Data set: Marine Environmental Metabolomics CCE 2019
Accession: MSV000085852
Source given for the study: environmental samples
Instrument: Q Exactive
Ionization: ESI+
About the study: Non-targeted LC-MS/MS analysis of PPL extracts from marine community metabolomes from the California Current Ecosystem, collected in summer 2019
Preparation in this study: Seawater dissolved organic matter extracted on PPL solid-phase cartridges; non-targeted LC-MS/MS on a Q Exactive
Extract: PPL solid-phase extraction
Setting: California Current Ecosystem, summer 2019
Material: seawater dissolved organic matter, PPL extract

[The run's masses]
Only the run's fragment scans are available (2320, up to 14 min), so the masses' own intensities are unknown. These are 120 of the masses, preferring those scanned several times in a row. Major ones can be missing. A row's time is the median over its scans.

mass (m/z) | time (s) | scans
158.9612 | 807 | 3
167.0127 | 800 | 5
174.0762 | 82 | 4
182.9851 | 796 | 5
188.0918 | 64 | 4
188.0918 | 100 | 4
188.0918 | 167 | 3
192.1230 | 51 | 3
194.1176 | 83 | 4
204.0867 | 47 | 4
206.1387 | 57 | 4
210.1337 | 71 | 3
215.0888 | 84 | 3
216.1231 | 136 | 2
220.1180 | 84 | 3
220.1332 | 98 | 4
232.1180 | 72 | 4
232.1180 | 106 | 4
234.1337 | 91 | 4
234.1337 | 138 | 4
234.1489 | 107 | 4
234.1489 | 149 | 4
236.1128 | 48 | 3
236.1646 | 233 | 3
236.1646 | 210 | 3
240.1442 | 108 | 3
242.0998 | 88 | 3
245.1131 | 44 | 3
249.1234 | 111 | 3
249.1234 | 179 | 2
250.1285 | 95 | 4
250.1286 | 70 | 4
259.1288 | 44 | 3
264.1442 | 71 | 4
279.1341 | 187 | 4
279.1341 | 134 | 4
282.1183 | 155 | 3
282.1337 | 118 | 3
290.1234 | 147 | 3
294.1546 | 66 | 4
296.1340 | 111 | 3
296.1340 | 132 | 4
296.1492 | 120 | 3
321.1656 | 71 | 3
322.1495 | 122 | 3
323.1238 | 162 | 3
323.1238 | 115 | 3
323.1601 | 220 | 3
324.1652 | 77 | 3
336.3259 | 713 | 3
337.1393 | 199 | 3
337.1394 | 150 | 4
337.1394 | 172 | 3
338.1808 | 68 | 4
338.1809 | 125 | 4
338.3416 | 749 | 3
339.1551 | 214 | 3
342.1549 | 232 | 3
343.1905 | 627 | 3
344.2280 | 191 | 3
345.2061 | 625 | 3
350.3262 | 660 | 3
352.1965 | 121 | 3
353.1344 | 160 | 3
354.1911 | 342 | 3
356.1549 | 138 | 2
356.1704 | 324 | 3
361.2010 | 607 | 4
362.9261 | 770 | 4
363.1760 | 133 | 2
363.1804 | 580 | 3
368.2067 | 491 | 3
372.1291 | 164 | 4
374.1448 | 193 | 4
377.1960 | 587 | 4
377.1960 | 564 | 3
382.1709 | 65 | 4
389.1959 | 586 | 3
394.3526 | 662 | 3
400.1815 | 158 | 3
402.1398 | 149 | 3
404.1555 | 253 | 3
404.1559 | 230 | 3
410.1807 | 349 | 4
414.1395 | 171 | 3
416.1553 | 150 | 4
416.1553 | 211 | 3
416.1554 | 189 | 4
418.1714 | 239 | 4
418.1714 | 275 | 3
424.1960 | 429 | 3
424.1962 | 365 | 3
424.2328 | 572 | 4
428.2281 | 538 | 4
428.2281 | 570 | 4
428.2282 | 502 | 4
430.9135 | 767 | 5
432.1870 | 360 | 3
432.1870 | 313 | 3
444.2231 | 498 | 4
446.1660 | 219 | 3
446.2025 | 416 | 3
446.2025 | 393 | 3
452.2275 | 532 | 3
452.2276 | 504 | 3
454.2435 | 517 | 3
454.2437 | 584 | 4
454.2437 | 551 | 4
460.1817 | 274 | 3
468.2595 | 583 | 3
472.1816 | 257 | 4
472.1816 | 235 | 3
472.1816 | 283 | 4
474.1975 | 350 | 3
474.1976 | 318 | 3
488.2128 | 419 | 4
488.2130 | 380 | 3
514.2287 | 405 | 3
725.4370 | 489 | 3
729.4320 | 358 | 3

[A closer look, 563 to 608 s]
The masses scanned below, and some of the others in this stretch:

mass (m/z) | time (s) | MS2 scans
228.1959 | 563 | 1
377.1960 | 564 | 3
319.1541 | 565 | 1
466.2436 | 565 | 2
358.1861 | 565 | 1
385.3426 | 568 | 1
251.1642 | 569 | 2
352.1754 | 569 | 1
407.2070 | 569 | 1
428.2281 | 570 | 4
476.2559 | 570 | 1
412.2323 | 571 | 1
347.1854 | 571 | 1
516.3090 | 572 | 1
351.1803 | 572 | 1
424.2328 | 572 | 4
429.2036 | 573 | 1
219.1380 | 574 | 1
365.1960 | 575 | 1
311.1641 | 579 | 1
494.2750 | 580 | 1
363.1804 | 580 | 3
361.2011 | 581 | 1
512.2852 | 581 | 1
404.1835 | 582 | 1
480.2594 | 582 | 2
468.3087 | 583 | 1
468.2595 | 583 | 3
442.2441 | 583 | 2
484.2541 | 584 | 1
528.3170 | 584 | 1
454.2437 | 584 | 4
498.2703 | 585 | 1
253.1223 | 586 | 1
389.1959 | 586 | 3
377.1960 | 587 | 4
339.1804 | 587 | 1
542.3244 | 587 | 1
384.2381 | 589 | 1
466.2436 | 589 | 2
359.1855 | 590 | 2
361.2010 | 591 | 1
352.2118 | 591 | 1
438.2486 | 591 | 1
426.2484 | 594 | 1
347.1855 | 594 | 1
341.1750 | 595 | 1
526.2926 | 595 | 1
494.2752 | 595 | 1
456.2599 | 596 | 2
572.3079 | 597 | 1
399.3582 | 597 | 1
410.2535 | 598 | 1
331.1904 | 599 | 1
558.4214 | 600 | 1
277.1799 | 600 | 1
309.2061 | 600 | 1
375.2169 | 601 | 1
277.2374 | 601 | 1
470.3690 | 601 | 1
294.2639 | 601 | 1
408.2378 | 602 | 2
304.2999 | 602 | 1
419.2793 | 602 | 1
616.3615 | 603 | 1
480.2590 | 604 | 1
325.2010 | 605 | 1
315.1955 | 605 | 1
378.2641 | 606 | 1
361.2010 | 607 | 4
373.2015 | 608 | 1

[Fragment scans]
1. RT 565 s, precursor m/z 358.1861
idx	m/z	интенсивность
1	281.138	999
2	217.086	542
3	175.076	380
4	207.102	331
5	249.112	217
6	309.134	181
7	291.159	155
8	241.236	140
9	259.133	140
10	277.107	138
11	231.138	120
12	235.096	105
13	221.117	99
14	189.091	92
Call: C17H28NO7+; most likely C17H24O7 as [M+NH4]+. No structure assigned. Estimated probability 0.99.

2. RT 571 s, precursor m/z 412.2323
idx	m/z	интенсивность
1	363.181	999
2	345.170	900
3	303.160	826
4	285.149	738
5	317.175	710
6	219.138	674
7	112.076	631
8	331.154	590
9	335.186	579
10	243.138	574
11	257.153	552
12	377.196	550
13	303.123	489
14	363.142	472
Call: The ion is C21H34NO7+. Estimated probability 0.99.

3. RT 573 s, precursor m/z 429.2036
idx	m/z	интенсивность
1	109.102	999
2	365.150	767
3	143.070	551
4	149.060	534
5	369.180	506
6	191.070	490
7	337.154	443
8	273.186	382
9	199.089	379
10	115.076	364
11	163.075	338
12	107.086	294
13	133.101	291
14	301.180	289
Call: By mass alone: 143.070 C7H11O3+, 133.101 C10H13+, 115.076 C6H11O2+, 109.102 C8H13+, 107.086 C8H11+.

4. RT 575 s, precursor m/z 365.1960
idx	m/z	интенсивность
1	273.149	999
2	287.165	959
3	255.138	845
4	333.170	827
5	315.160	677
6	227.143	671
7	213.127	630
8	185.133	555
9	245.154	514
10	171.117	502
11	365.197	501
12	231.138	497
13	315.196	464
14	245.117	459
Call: Mass differences fit C6H12O6 to 185.133. C20H29O6+; most likely C20H28O6 as [M+H]+. No structure assigned. Estimated probability 0.87.

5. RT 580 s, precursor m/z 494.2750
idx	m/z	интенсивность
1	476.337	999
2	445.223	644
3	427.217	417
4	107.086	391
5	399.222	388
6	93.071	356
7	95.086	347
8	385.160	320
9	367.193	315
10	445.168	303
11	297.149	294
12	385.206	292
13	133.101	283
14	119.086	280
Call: C26H40NO8+; most likely C26H36O8 as [M+NH4]+. No structure assigned. Estimated probability 0.96.

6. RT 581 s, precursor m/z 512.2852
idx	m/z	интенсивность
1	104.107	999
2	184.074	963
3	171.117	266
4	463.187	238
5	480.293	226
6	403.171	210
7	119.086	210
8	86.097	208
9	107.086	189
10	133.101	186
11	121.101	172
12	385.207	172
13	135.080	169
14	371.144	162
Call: By mass alone: 171.117 C13H15+, 119.086 C9H11+, 107.086 C8H11+, 104.107 C5H14NO+, 86.097 C5H12N+. Commonly read as 104.107 (choline), though other structures fit. Ranked ion formulas (unconfirmed): C26H42NO9+, score 0.42.

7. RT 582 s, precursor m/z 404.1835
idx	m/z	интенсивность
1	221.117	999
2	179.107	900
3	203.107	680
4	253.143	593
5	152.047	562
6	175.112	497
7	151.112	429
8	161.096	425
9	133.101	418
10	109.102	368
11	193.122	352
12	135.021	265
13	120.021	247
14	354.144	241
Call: By mass alone: 161.096 C11H13O+, 151.112 C10H15O+, 133.101 C10H13+, 109.102 C8H13+.

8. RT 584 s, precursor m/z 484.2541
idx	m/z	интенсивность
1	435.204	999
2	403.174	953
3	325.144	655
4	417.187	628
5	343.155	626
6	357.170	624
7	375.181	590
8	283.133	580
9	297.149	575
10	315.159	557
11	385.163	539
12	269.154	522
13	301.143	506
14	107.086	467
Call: The ion is C24H38NO9+. Estimated probability 1.00.

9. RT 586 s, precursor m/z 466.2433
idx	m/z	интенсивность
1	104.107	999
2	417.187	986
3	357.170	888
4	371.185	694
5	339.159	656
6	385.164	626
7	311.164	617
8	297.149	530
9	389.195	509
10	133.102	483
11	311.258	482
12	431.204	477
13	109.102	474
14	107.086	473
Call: The ion is C24H36NO8+. Estimated probability 1.00.

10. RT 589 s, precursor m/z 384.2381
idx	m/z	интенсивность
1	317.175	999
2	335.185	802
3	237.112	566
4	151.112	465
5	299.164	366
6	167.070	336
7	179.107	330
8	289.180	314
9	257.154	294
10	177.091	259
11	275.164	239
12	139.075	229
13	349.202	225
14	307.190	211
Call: C20H34NO6+; most likely C20H30O6 as [M+NH4]+. No structure assigned. Estimated probability 0.99.

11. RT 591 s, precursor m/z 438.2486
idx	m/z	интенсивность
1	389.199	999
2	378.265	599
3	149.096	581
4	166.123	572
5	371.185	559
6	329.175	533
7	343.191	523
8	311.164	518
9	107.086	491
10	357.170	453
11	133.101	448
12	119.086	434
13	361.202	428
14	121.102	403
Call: The ion is C23H36NO7+. Estimated probability 1.00.

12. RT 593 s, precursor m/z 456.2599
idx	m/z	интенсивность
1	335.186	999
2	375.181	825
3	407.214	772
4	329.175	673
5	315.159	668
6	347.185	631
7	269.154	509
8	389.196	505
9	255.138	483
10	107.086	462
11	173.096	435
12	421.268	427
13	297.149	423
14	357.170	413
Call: C23H38NO8+; most likely C23H34O8 as [M+NH4]+. No structure assigned. Estimated probability 0.95.

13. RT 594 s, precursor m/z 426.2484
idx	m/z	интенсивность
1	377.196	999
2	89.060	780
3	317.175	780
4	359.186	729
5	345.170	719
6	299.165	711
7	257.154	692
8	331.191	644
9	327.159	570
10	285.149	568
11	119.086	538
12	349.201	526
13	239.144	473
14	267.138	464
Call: C22H36NO7+; most likely C22H32O7 as [M+NH4]+. No structure assigned. Estimated probability 0.99.

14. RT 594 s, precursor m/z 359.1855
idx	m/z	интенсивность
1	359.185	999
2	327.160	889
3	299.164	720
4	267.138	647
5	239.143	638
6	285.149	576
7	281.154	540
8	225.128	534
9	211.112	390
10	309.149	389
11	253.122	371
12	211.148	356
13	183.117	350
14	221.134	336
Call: The ion is C21H27O5+. Estimated probability 1.00.

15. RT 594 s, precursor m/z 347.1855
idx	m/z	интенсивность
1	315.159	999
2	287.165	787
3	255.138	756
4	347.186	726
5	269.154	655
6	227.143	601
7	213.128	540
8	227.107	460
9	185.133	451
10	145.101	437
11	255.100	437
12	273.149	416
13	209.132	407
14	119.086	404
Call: The ion is C20H27O5+. Estimated probability 1.00.

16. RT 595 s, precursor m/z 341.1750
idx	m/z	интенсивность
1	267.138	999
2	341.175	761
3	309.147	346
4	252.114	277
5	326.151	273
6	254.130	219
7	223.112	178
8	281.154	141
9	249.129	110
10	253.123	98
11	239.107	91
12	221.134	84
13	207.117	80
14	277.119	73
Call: The ion is C21H25O4+. Estimated probability 0.99.

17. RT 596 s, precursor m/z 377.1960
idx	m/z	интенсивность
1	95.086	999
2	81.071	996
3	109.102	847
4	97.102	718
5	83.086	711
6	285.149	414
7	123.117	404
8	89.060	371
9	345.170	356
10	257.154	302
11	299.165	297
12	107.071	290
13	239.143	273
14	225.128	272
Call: The ion is C21H29O6+. Estimated probability 0.98.

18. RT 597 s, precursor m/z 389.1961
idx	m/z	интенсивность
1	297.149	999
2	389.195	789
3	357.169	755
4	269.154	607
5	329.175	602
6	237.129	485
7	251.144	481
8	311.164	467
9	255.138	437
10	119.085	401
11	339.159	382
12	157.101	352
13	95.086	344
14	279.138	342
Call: The ion is C22H29O6+. Estimated probability 1.00.

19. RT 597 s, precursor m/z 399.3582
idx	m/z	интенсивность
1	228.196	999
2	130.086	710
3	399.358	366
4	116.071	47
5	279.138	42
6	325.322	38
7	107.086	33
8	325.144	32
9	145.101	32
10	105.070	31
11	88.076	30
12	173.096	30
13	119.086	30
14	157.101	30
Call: C23H47N2O3+; most likely C23H46N2O3 as [M+H]+. No structure assigned. Estimated probability 0.89.

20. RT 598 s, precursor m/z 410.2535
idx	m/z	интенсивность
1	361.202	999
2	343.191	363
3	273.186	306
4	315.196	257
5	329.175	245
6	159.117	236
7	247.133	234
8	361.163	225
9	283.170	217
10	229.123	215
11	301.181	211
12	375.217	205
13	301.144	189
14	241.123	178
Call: C22H36NO6+; most likely C22H32O6 as [M+NH4]+. No structure assigned. Estimated probability 0.98.

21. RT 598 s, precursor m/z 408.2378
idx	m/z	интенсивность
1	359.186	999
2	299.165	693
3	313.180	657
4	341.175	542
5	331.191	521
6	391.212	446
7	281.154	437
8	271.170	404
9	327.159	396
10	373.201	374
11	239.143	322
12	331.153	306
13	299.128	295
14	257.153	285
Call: C22H34NO6+; most likely C22H30O6 as [M+NH4]+. No structure assigned. Estimated probability 0.98.

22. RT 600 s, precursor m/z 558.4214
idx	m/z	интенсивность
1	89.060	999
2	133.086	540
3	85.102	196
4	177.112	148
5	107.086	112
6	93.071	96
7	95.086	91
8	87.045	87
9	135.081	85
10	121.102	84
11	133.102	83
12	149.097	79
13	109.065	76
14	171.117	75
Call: C27H60NO10+; most likely C27H56O10 as [M+NH4]+. No structure assigned. Estimated probability 0.96. Class: Organooxygen compounds.
Structure candidates for C27H56O10 [M+NH4]+, most likely first:
  CCCCCCCCCOCCOCCOCCOCCOCCOCCOCCOCCOCCO, p=0.19
  not listed, p=0.81

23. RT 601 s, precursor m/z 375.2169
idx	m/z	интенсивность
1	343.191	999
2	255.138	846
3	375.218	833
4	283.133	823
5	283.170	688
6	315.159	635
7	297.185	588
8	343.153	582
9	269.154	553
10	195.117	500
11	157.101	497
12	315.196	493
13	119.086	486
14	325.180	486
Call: Elutes with scan 20, and together they fit one molecule, C22H32O6, as [M+NH4]+ there and [M+H-H2O]+ here. The ion is then C22H31O5+.

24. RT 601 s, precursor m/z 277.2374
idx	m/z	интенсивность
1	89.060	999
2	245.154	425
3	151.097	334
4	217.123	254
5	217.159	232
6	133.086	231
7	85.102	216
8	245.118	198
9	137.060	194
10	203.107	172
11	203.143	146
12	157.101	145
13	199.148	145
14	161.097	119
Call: Tentatively 2-[2-(2-nonoxyethoxy)ethoxy]ethanol, CCCCCCCCCOCCOCCOCCO or a related isomer (C15H32O4, [M+H]+).

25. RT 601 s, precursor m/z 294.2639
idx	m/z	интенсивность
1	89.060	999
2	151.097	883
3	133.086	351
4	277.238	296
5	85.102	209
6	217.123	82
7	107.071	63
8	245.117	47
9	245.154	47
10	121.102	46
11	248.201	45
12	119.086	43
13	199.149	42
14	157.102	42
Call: Comes out with scan 24, and together they fit one molecule, C15H32O4, as [M+H]+ there and [M+NH4]+ here. So this ion is probably C15H36NO4+.
Structure candidates for C15H32O4 [M+NH4]+, most likely first:
  2-[2-(2-nonoxyethoxy)ethoxy]ethanol, CCCCCCCCCOCCOCCOCCO, p=0.45
  2-[2-[2-(7-methyloctoxy)ethoxy]ethoxy]ethanol, CC(C)CCCCCCOCCOCCOCCO, p=0.04
  not listed, p=0.51

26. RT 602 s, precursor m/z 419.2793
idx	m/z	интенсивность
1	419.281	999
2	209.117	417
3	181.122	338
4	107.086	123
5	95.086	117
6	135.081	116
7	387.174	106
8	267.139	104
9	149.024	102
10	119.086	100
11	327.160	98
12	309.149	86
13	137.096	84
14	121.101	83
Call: The ion is C25H39O5+. Estimated probability 0.99.

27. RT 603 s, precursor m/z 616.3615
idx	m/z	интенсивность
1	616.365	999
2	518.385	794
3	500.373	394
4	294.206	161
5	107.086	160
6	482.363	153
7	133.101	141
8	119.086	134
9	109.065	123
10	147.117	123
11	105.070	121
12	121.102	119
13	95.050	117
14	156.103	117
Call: Formula only (level 4): C31H54NO9P, [M+H]+.

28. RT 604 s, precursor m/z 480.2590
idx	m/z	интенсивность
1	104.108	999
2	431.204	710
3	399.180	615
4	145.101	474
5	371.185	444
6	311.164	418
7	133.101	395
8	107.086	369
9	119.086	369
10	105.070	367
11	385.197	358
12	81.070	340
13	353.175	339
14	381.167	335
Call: The ion is C25H38NO8+. Estimated probability 0.99.

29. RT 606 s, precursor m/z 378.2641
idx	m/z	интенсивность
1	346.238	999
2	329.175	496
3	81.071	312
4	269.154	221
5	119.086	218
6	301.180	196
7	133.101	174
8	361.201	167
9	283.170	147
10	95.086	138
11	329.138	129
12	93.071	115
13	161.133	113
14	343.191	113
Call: The ion is C22H36NO4+. Estimated probability 0.97.

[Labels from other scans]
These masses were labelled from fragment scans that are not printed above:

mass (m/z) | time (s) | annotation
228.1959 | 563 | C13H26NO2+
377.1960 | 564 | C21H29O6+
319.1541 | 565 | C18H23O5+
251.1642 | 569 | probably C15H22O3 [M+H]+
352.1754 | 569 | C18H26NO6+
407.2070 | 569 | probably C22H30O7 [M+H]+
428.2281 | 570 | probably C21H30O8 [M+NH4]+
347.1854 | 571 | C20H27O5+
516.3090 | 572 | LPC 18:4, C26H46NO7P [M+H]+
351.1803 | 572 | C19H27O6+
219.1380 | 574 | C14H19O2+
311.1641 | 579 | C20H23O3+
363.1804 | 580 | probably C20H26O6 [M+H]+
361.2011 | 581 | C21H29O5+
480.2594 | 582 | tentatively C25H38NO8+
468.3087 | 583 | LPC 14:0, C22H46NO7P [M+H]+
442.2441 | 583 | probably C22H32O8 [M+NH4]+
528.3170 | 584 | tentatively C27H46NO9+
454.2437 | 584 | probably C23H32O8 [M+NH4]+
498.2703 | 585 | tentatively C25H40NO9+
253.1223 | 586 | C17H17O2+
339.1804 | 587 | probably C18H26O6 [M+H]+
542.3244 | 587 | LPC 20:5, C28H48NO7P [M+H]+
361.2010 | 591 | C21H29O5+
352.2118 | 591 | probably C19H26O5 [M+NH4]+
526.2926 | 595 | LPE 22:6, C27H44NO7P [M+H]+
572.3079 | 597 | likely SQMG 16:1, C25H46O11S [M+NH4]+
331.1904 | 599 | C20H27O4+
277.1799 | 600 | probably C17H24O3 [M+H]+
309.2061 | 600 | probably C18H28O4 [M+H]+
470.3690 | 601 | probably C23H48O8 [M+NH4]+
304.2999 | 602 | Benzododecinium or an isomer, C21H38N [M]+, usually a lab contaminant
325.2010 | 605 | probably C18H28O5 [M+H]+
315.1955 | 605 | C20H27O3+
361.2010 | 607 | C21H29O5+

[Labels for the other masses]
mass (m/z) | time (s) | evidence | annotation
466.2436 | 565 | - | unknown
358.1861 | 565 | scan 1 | probably C17H24O7 [M+NH4]+
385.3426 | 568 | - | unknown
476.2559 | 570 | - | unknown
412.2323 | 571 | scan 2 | C21H34NO7+
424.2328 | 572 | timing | probably [M+NH4]+ of the molecule that gives 407.2070 (C22H30O7)
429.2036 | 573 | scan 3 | unknown
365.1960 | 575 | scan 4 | probably C20H28O6 [M+H]+
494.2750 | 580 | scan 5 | probably C26H36O8 [M+NH4]+
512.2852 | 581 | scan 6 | unknown
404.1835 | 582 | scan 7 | unknown
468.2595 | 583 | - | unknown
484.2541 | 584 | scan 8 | C24H38NO9+
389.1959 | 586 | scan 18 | C22H29O6+
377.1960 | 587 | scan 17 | C21H29O6+
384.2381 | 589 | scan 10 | probably C20H30O6 [M+NH4]+
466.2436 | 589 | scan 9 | C24H36NO8+
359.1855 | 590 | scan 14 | C21H27O5+
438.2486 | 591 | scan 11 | C23H36NO7+
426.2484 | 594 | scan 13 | probably C22H32O7 [M+NH4]+
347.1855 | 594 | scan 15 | C20H27O5+
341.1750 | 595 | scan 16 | C21H25O4+
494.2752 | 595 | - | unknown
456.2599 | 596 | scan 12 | probably C23H34O8 [M+NH4]+
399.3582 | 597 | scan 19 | probably C23H46N2O3 [M+H]+
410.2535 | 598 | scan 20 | probably C22H32O6 [M+NH4]+
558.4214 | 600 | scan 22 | probably C27H56O10 [M+NH4]+
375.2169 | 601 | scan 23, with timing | probably [M+H-H2O]+ of the molecule that gives 410.2535 (C22H32O6)
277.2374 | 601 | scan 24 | tentatively 2-[2-(2-nonoxyethoxy)ethoxy]ethanol or an isomer, C15H32O4 [M+H]+, usually a lab contaminant
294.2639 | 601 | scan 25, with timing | probably [M+NH4]+ of the molecule that gives 277.2374 (tentatively 2-[2-(2-nonoxyethoxy)ethoxy]ethanol or an isomer), usually a lab contaminant
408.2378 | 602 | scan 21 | probably C22H30O6 [M+NH4]+
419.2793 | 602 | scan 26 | C25H39O5+
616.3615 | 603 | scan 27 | probably C31H54NO9P [M+H]+
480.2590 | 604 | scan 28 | C25H38NO8+
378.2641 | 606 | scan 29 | C22H36NO4+
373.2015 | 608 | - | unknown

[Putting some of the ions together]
- At 569 s, 2 masses probably come from one molecule, C22H30O7: 407.2070 [M+H]+ and 424.2328 [M+NH4]+.
- At 598 s, 2 masses probably come from one molecule, C22H32O6: 410.2535 [M+NH4]+ and 375.2169 [M+H-H2O]+.
- At 601 s, 2 masses probably come from one molecule, tentatively 2-[2-(2-nonoxyethoxy)ethoxy]ethanol or an isomer (C15H32O4), usually a lab contaminant: 277.2374 [M+H]+ and 294.2639 [M+NH4]+.